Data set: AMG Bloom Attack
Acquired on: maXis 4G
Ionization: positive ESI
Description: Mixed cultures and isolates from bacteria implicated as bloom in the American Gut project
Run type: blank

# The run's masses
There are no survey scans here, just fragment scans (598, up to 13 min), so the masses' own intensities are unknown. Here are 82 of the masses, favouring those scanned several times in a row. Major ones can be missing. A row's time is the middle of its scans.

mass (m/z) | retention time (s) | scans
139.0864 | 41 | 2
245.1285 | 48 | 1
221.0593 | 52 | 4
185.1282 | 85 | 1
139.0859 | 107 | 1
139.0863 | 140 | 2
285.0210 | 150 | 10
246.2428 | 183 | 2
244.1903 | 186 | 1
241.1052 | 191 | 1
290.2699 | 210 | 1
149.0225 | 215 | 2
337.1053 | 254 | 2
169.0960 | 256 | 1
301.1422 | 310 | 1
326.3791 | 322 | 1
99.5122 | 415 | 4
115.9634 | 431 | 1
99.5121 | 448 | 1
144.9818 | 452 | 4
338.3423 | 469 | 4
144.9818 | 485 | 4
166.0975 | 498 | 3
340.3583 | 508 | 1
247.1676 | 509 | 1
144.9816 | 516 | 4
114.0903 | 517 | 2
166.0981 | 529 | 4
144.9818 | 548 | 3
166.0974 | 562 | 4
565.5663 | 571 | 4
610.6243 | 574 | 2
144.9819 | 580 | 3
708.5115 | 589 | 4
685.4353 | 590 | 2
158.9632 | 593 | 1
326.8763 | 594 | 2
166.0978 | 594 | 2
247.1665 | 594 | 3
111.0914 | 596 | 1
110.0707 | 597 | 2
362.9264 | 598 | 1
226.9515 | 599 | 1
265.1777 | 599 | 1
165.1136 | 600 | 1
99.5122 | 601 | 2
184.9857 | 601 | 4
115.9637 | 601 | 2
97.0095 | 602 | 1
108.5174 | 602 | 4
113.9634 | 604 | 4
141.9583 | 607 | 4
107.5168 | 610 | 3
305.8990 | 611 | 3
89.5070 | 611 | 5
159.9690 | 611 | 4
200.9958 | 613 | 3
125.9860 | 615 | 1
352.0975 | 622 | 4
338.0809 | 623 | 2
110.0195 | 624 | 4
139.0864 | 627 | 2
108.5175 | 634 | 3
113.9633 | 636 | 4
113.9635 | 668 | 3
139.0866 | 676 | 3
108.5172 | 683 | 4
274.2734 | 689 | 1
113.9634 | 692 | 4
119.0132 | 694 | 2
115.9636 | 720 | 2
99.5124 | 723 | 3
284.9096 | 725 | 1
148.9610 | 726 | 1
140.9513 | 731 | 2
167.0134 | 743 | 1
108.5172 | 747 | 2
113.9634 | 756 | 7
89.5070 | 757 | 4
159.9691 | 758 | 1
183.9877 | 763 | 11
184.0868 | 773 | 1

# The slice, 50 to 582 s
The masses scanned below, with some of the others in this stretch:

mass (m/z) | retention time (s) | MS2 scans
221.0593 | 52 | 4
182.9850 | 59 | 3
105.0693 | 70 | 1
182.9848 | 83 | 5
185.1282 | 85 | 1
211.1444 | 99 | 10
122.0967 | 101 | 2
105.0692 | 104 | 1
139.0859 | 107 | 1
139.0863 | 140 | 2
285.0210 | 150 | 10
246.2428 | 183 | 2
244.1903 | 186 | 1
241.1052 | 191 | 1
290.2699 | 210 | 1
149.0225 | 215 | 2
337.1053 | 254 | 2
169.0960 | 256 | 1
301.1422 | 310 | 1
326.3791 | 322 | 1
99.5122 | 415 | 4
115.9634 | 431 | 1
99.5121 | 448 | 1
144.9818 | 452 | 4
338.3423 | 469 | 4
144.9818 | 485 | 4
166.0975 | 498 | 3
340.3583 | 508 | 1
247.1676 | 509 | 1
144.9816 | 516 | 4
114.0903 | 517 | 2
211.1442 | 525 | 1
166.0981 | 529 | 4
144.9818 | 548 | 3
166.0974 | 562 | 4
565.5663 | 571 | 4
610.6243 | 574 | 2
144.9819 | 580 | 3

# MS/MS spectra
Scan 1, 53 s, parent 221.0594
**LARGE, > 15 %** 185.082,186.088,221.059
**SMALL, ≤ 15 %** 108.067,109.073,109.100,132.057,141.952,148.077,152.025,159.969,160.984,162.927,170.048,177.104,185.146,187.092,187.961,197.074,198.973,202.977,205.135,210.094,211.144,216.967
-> C10H10ClN4+; most likely C10H9ClN4 as [M+H]+. No structure assigned. This scan alone may not settle the call.
Possible structures for C10H9ClN4 [M+H]+ (probability): 4-N-(5-chloropyrimidin-2-yl)benzene-1,4-diamine, Nc1ccc(Nc2ncc(Cl)cn2)cc1, p=0.19 | Nc1ccc(Nc2nccc(Cl)n2)cc1 (in silico), p=0.08 | 4-N-(6-chloropyridazin-3-yl)benzene-1,4-diamine, Nc1ccc(Nc2ccc(Cl)nn2)cc1, p=0.03 | something else, p=0.70
Annotated peaks: 152.025 C8H7ClN+ (C2H3N3 lost) | 185.082 C10H9N4+ (HCl lost) | 221.059 C10H10ClN4+ (precursor)

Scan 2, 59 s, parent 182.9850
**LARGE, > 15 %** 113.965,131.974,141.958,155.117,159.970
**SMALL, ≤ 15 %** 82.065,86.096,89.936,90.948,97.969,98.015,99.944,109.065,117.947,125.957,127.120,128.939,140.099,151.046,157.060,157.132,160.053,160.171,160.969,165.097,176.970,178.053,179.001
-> Likely inorganic or metal-containing ion. This scan alone may not settle the call.

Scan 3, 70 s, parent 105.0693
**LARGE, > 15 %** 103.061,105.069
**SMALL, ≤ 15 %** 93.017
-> Best ion formula, uncertain: C8H9+. This scan alone may not settle the call.

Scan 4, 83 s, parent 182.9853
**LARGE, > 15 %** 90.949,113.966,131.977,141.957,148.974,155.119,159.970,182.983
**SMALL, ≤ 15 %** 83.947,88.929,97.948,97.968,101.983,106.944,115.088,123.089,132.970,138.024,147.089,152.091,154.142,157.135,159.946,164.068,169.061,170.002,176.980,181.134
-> Likely inorganic or metal-containing ion. This scan alone may not settle the call.

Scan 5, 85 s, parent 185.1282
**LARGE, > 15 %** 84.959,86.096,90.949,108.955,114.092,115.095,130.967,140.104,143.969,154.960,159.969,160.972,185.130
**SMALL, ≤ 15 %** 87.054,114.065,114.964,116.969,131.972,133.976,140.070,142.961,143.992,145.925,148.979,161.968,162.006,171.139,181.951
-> Best ion formula, uncertain: C9H17N2O2+. Some main peaks are unassigned, so the spectrum may be mixed.

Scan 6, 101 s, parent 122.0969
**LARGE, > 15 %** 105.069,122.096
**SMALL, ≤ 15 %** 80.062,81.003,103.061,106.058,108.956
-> Ion formula C8H12N+; adduct and structure open. Likely class: Benzene and substituted derivatives. This scan alone may not settle the call.
Annotated peaks: 105.069 C8H9+ (NH3 lost) | 122.096 C8H12N+ (precursor)

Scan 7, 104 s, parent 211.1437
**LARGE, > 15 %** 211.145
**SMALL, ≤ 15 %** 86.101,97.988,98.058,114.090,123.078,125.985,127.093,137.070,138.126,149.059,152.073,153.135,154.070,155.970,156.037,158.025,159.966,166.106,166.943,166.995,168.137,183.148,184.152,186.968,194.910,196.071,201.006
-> [M+H]+ of C11H18N2O2; a weak lead is Cyclo(proline-leucine), CC(C)CC1NC(=O)C2CCCN2C1=O or something close to it.

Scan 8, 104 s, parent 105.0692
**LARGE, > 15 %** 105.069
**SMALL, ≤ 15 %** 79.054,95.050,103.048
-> Best ion formula, uncertain: C8H9+. This scan alone may not settle the call.

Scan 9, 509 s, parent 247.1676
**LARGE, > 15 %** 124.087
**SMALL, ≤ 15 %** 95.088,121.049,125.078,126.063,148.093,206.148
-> Ion formula C12H19N6+; adduct and structure open. This scan alone may not settle the call.
Annotated peaks: 121.049 C5H5N4+ | 124.087 C6H10N3+

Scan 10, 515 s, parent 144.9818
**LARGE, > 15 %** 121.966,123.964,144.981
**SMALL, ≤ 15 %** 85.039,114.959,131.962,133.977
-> Likely inorganic or metal-containing ion.

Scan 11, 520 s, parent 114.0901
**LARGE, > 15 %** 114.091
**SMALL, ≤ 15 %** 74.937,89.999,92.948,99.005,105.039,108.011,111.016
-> Ion formula C6H12NO+; adduct and structure open. This scan alone may not settle the call.

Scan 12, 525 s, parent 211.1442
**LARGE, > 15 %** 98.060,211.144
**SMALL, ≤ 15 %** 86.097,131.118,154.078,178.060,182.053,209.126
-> C11H19N2O2+; most likely C11H18N2O2 as [M+H]+. No structure assigned.

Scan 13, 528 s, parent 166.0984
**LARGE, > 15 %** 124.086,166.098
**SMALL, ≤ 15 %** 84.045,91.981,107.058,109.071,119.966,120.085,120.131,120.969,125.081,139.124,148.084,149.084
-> C8H12N3O+; most likely C8H11N3O as [M+H]+. No structure assigned. Likely class: Organonitrogen compounds. This scan alone may not settle the call.
Possible structures for C8H11N3O [M+H]+ (probability): N-(2,5-dimethylpyrimidin-4-yl)acetamide, CC(=O)Nc1nc(C)ncc1C (in silico), p=0.07 | N-(2,6-dimethylpyrimidin-4-yl)acetamide, CC(=O)Nc1cc(C)nc(C)n1 (in silico), p=0.06 | N-(4,6-dimethylpyrimidin-2-yl)acetamide, CC(=O)Nc1nc(C)cc(C)n1, p=0.05 | something else, p=0.82
Annotated peaks: 84.045 C4H6NO+ (C4H6N2 lost) | 124.086 C6H10N3+ (C2H2O lost) | 166.098 C8H12N3O+ (precursor)

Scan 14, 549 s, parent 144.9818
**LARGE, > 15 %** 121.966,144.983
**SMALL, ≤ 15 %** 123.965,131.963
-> Likely inorganic or metal-containing ion.

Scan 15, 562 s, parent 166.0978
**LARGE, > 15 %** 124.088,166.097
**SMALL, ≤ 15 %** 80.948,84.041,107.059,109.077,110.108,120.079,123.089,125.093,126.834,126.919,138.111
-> C8H12N3O+; most likely C8H11N3O as [M+H]+. No structure assigned.

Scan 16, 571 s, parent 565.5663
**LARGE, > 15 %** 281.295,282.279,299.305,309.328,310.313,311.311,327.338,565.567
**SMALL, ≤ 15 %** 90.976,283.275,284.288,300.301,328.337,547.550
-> [M+H]+ of C36H72N2O2; probably N-[2-(hexadecanoylamino)ethyl]octadecanamide, CCCCCCCCCCCCCCCCCC(=O)NCCNC(=O)CCCCCCCCCCCCCCC or a near isomer.
Annotated peaks: 281.295 C18H37N2+ | 282.279 C18H36NO+ | 283.275 C17H35N2O+ | 299.305 C18H39N2O+ | 309.328 C20H41N2+ | 310.313 C20H40NO+ | 327.338 C20H43N2O+ | 547.550 C36H71N2O+ (H2O lost) | 565.567 C36H73N2O2+ (precursor)

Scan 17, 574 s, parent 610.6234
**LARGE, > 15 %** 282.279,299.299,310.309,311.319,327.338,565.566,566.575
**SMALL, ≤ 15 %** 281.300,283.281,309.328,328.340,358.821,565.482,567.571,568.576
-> Best ion formula, uncertain: C38H80N3O2+. This ion alone may not settle the call.
Annotated peaks: 282.279 C18H36NO+ | 309.328 C20H41N2+ | 310.309 C20H40NO+ | 327.338 C20H43N2O+ | 565.566 C36H73N2O2+ (C2H7N lost) | 568.576 C35H74N3O2+ (C3H6 lost)

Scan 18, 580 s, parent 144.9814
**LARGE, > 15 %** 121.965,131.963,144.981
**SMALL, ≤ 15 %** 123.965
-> Likely inorganic or metal-containing ion.

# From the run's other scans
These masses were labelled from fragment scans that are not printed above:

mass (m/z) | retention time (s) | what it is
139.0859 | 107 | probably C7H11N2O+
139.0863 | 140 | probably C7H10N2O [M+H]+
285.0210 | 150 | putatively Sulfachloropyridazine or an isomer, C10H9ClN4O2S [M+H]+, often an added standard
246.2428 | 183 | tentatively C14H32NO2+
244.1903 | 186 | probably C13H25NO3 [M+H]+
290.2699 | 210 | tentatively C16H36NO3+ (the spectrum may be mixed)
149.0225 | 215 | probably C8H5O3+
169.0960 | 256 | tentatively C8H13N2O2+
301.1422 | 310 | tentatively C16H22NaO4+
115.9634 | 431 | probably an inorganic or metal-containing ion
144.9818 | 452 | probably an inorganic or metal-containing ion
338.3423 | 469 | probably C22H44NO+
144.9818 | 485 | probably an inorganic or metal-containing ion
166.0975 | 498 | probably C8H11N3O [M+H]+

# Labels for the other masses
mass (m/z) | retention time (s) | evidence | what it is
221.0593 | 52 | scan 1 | probably C10H9ClN4 [M+H]+
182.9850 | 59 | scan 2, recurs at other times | probably an inorganic or metal-containing ion (perhaps background, or a peak's tail)
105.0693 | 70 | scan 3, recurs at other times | tentatively C8H9+ (perhaps background, or a peak's tail)
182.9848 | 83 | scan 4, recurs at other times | probably an inorganic or metal-containing ion (perhaps background, or a peak's tail)
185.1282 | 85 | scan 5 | tentatively C9H17N2O2+ (the spectrum may be mixed)
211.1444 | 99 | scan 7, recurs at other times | tentatively Cyclo(proline-leucine) or an isomer, C11H18N2O2 [M+H]+ (perhaps background, or a peak's tail)
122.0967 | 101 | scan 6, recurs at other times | probably C8H12N+ (perhaps background, or a peak's tail)
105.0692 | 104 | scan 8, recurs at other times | tentatively C8H9+ (perhaps background, or a peak's tail)
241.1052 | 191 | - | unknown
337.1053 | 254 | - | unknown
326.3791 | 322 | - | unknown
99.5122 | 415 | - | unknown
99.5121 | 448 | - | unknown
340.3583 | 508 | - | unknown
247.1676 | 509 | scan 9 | probably C12H19N6+
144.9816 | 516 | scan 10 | probably an inorganic or metal-containing ion
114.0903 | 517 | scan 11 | probably C6H12NO+
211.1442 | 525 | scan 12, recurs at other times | probably C11H18N2O2 [M+H]+ (perhaps background, or a peak's tail)
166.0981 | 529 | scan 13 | probably C8H11N3O [M+H]+
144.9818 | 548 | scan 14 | probably an inorganic or metal-containing ion
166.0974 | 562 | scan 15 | probably C8H11N3O [M+H]+
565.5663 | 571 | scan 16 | likely N-[2-(hexadecanoylamino)ethyl]octadecanamide or an isomer, C36H72N2O2 [M+H]+, usually a lab contaminant
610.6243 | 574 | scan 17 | tentatively C38H80N3O2+
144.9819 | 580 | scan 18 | probably an inorganic or metal-containing ion